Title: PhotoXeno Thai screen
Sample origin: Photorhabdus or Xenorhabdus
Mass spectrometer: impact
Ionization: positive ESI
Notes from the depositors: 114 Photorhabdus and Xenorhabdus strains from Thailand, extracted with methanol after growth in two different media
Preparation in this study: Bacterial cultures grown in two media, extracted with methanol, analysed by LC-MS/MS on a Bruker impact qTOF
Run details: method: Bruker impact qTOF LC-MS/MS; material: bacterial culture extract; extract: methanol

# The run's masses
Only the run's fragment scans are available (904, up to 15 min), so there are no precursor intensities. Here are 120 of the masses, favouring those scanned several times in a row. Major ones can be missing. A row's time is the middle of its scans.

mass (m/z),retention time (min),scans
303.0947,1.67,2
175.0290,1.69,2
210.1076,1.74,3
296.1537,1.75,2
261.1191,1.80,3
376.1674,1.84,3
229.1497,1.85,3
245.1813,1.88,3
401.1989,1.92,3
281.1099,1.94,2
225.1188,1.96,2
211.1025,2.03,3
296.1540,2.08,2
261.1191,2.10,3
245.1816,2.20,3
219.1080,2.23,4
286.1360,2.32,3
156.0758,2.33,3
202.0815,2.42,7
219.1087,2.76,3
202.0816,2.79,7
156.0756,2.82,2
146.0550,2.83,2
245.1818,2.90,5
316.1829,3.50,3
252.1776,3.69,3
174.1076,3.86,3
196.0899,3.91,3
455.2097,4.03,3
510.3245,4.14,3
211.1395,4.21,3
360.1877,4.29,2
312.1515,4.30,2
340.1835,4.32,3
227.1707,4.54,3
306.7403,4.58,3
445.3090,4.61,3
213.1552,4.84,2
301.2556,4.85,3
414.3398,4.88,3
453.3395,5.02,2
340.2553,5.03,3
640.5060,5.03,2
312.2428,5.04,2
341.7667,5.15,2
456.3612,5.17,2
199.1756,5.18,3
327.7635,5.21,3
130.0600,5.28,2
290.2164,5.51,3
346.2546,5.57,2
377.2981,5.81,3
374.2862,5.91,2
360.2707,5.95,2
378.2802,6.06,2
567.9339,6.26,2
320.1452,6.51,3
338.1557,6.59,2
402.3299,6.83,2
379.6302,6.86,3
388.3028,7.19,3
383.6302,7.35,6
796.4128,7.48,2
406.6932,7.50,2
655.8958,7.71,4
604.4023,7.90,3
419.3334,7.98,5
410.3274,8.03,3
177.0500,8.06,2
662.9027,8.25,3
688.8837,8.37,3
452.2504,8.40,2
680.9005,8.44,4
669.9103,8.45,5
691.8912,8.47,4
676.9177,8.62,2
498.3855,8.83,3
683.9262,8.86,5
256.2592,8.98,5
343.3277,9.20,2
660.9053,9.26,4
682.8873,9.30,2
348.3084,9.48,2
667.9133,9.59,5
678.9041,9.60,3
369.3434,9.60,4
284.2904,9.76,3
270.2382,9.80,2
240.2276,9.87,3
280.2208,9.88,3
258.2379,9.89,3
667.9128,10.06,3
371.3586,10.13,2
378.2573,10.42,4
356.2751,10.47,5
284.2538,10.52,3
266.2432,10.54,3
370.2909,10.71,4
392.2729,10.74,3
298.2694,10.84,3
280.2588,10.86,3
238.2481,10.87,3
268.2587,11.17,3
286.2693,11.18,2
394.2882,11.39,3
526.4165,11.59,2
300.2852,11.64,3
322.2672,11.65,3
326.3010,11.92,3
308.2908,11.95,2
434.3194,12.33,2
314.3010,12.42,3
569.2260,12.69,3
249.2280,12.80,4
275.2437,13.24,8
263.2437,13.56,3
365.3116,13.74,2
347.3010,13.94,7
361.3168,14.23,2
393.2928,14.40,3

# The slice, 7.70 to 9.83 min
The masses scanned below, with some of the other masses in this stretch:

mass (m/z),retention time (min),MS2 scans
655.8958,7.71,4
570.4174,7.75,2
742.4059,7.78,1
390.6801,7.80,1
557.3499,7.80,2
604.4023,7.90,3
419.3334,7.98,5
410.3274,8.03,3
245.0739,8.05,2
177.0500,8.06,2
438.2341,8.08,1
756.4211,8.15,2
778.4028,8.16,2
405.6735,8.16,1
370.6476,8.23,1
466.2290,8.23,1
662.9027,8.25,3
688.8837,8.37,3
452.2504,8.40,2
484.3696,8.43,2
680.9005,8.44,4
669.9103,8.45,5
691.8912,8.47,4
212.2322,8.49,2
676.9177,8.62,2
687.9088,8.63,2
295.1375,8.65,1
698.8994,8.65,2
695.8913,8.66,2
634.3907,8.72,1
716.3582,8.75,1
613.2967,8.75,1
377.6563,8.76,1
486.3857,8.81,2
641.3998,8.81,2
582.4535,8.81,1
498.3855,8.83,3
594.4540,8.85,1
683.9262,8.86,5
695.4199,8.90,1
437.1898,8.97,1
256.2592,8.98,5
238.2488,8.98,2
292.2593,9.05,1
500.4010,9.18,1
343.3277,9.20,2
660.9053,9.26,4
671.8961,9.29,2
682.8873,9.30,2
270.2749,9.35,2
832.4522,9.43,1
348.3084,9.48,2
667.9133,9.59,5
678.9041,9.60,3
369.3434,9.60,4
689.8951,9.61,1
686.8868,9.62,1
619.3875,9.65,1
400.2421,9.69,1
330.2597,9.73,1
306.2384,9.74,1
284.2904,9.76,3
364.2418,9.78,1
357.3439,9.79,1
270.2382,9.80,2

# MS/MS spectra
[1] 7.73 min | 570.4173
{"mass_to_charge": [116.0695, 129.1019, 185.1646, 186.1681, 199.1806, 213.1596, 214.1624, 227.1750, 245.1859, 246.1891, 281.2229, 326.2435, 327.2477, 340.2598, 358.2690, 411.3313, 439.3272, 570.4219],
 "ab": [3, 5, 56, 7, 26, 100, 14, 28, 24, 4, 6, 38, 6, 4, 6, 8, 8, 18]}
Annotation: Ion C29H56N5O6+, likely [M+H]+ of C29H55N5O6; structure open. Confidence 1.00. Class: Carboxylic acids and derivatives.

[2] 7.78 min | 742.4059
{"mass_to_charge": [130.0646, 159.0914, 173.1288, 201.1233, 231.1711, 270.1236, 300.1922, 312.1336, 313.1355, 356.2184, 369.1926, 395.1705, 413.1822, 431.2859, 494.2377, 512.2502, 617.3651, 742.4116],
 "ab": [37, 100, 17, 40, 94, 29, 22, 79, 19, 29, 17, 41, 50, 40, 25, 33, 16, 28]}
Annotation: Ion C37H56N7O9+, likely [M+H]+ of C37H55N7O9; structure open. Confidence 0.93. Class: Peptidomimetics.

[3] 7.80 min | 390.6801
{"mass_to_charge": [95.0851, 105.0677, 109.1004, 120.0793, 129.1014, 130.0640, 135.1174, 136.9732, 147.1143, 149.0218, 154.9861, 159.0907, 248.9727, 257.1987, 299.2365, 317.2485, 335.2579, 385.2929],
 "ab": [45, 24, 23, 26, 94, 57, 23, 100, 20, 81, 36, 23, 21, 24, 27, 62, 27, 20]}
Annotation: Low-mass fragments fit 135.1174 C10H15+.

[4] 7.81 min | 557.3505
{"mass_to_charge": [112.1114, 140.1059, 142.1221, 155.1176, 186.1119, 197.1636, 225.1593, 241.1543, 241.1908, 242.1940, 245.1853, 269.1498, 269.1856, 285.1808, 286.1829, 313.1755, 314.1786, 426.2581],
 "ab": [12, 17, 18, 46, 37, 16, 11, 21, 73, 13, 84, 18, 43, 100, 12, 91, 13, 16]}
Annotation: Ion C27H49N4O8+, likely [M+H]+ of C27H48N4O8; structure open. Confidence 0.79.

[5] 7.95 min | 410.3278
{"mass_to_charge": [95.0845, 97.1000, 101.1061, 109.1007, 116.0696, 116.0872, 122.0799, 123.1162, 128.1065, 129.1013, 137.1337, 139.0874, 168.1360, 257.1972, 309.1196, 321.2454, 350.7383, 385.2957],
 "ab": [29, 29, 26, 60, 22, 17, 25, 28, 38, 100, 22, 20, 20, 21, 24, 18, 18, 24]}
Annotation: Low-mass fragments fit 139.0874 C7H11N2O+, 122.0799 C4H12NO3+, 116.0696 C5H10NO2+, 101.1061 C5H13N2+, 97.1000 C7H13+.

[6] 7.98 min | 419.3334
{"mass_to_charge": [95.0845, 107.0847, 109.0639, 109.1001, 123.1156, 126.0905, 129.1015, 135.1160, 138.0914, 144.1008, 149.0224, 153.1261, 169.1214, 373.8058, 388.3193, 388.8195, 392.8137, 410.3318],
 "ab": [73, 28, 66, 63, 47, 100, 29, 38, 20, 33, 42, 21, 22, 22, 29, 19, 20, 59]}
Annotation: Unknown.

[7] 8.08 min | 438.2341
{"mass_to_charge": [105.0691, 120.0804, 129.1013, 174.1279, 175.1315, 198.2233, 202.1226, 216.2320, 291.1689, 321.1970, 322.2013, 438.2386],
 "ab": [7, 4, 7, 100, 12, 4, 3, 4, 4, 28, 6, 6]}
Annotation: Formula candidates: C25H32N3O4+ 0.11.

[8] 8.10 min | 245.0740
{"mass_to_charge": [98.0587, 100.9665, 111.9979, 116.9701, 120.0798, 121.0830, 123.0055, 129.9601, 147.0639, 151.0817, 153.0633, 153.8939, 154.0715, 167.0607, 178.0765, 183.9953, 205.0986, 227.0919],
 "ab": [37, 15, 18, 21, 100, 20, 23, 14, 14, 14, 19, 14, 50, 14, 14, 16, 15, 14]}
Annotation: Formula candidates: C9H13N2O6+ 0.09.

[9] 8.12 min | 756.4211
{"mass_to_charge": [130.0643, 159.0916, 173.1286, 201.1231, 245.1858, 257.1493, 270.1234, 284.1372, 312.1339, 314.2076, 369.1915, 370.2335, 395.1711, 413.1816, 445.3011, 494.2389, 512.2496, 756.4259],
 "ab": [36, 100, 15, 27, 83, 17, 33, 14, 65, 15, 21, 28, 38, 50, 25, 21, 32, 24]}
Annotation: Tentatively CCC(C)C1NC(=O)C(C(C)C)NC(=O)C(C(C)O)NC(=O)C(Cc2c[nH]c3ccccc23)NC(=O)C(NC(C)=O)C(C)OC(=O)C(CC(C)C)NC1=O or a related isomer (C38H57N7O9, [M+H]+). Confidence 0.52. Class: Peptidomimetics.
Ranked candidates for C38H57N7O9 [M+H]+: CCC(C)C1NC(=O)C(C(C)C)NC(=O)C(C(C)O)NC(=O)C(Cc2c[nH]c3ccccc23)NC(=O)C(NC(C)=O)C(C)OC(=O)C(CC(C)C)NC1=O, p=0.38; other, p=0.62

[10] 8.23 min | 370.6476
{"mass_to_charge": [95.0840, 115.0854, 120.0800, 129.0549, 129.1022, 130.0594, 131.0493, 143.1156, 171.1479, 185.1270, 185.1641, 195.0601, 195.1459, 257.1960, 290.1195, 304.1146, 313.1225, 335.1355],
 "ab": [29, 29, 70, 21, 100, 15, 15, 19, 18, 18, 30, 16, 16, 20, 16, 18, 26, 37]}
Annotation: Low-mass fragments fit 115.0854 C5H11N2O+.

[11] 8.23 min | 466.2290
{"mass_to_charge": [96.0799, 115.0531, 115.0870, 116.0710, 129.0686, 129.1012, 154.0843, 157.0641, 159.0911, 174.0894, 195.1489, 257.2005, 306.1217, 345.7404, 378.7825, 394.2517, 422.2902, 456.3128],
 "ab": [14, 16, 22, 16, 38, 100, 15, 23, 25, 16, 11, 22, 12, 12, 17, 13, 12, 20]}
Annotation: Low-mass fragments fit 116.0710 C5H10NO2+, 115.0870 C5H11N2O+.

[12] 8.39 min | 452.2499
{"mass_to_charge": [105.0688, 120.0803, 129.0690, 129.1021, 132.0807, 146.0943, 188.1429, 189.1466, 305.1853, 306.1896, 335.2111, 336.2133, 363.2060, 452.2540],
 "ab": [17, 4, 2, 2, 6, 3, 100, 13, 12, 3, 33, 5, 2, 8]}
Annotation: Ion formula probably C26H34N3O4+. Confidence 0.51.

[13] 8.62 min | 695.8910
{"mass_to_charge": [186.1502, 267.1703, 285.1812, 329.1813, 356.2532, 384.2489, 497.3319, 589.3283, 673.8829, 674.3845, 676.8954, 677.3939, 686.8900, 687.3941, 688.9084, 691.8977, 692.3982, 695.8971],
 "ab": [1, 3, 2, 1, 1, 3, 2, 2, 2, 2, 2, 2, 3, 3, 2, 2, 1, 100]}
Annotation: Not annotated.

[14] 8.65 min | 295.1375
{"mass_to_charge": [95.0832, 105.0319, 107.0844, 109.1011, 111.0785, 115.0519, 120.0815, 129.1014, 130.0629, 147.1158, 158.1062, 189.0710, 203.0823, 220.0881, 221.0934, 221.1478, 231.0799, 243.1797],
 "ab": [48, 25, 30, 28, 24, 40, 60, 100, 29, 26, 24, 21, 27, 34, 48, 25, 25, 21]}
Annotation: Low-mass fragments fit 109.1011 C8H13+. Formula candidates: C13H19N4O4+ 0.10.

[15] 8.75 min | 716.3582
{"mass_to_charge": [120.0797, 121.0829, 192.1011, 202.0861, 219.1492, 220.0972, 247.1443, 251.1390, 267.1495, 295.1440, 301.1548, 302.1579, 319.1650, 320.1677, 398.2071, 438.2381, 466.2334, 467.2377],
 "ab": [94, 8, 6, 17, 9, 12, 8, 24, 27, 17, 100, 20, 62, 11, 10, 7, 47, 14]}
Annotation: Not annotated.

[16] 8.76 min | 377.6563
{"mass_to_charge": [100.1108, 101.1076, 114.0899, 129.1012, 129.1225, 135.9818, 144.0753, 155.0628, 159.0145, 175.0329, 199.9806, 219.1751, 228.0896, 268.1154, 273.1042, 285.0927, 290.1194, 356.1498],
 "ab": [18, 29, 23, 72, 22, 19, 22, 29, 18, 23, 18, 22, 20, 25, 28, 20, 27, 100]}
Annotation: Low-mass fragments fit 101.1076 C5H13N2+, 100.1108 C6H14N+.

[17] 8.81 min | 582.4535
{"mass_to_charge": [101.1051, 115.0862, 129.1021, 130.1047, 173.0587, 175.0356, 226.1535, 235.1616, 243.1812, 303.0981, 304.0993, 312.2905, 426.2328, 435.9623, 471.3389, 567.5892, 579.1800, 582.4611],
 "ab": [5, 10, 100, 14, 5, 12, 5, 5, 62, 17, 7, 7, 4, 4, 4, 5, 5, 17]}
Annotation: Ion C31H60N5O5+, likely [M+H]+ of C31H59N5O5; structure open. A better scan would help confirm this. Confidence 0.86.

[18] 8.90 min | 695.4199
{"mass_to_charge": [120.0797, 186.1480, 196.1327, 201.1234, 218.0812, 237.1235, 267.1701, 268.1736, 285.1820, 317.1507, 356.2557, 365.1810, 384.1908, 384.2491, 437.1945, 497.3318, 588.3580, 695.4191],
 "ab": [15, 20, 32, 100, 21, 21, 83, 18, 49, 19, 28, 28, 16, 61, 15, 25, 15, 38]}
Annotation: No confident match or formula.

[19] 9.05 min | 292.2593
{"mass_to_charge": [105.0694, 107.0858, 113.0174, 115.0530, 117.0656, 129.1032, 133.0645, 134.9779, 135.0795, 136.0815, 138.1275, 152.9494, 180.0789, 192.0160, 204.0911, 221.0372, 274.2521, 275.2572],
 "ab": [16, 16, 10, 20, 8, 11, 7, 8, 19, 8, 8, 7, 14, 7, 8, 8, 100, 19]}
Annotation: Ion formula probably C19H34NO+. Confidence 0.82.

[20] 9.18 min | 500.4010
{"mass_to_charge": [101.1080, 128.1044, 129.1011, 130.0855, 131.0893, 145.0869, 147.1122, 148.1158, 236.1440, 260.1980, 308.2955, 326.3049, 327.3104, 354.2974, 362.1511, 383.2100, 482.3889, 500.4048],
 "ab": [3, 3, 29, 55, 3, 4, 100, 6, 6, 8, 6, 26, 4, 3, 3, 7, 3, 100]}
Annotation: Ion C27H54N3O5+, likely [M+H]+ of C27H53N3O5; structure open. Confidence 0.97. Class: Polypeptides.

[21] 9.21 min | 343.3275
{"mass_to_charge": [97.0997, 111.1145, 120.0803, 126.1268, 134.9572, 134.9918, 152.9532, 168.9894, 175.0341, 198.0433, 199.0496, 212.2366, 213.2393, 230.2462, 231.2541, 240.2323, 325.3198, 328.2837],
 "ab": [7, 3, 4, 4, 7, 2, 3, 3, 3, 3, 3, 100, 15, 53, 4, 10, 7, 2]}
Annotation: Low-mass fragments fit 97.0997 C7H13+. Formula candidates: C20H43N2O2+ 0.74. Top candidate: [M+H]+ of C20H42N2O2.

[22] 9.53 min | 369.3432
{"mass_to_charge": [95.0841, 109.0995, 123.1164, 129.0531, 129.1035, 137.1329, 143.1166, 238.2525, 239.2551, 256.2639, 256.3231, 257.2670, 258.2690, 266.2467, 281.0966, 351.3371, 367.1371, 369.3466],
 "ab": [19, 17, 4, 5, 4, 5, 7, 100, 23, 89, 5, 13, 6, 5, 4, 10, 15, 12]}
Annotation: Ion formula probably C22H45N2O2+. Confidence 0.51.

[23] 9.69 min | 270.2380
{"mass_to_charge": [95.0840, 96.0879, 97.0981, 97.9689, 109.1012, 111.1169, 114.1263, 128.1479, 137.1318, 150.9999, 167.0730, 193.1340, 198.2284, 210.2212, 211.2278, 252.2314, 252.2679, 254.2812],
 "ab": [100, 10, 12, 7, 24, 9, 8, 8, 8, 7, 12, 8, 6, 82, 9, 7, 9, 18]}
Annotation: Formula candidates: C16H32NO2+ 0.71. Top candidate: [M+H]+ of C16H31NO2.

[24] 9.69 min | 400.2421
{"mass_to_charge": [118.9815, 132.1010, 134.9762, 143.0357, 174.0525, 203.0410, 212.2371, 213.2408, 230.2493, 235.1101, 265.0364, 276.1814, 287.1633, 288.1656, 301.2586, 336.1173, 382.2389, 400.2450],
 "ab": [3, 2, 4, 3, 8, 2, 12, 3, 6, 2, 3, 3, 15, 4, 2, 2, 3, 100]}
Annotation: Ion C22H35NNaO4+, likely [M+Na]+ of C22H35NO4; structure open. Confidence 0.93. Class: Carboxylic acids and derivatives. Another ion of the same compound would help confirm this.

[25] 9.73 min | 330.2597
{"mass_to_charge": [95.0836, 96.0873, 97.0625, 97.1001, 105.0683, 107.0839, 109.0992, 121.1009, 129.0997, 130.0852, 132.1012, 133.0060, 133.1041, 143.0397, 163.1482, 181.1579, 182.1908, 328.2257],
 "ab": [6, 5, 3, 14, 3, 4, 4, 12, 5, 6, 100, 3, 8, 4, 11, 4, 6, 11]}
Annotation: Ion C18H36NO4+, likely [M+H]+ of C18H35NO4; structure open. Confidence 0.88.
Ranked candidates for C18H35NO4 [M+H]+: 3-hydroxylauroyl leucine, CCCCCCCCCC(O)CC(=O)NC(CC(C)C)C(=O)O (in silico), p=0.18; other, p=0.82

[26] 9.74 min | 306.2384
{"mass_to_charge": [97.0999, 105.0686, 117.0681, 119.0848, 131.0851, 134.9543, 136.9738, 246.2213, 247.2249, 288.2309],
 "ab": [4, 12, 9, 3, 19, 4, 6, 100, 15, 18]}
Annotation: Composition C19H32NO2+; not identified further. Confidence 0.98.

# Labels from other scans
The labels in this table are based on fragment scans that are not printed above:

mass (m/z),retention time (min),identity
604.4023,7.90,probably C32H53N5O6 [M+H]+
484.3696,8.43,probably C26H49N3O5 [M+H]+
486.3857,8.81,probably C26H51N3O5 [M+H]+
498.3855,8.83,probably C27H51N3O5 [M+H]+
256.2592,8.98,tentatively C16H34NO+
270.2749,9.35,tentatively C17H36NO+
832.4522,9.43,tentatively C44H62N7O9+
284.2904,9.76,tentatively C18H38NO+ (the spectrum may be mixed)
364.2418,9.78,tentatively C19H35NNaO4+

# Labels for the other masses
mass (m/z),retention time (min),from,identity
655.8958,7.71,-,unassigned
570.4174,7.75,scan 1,probably C29H55N5O6 [M+H]+
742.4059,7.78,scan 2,probably C37H55N7O9 [M+H]+
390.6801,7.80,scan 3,unassigned
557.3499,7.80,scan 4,probably C27H48N4O8 [M+H]+
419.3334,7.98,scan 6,unassigned
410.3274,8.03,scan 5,unassigned
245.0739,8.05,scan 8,unassigned
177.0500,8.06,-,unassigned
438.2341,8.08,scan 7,unassigned
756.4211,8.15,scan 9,"tentatively CCC(C)C1NC(=O)C(C(C)C)NC(=O)C(C(C)O)NC(=O)C(Cc2c[nH]c3ccccc23)NC(=O)C(NC(C)=O)C(C)OC(=O)C(CC(C)C)NC1=O or an isomer, C38H57N7O9 [M+H]+"
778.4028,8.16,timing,probably [M+Na]+ of the molecule that gives 756.4211 (C38H57N7O9)
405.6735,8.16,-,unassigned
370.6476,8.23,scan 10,unassigned
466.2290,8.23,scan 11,unassigned
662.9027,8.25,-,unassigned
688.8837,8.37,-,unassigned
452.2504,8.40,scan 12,tentatively C26H34N3O4+
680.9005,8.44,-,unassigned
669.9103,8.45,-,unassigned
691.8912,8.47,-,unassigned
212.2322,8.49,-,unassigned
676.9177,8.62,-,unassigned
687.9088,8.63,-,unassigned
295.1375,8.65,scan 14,unassigned
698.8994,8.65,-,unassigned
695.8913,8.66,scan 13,unassigned
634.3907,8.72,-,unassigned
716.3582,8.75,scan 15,unassigned
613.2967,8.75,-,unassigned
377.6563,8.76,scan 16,unassigned
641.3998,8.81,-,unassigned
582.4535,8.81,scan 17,probably C31H59N5O5 [M+H]+
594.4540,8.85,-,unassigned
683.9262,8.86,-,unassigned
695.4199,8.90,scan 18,unassigned
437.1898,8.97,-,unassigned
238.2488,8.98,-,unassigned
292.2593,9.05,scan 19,tentatively C19H34NO+
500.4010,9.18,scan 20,probably C27H53N3O5 [M+H]+
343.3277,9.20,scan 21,unassigned
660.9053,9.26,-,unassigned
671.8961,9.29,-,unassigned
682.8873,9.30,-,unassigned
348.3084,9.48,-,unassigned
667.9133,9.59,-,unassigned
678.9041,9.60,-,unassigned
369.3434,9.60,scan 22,tentatively C22H45N2O2+
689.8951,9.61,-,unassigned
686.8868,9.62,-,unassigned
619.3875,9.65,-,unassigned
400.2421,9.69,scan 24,probably C22H35NO4 [M+Na]+
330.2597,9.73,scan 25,probably C18H35NO4 [M+H]+
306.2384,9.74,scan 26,C19H32NO2+
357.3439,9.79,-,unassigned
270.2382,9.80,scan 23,unassigned

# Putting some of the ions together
- At 8.15 min, 2 masses probably come from one molecule, tentatively CCC(C)C1NC(=O)C(C(C)C)NC(=O)C(C(C)O)NC(=O)C(Cc2c[nH]c3ccccc23)NC(=O)C(NC(C)=O)C(C)OC(=O)C(CC(C)C)NC1=O or an isomer (C38H57N7O9): 756.4211 [M+H]+ and 778.4028 [M+Na]+.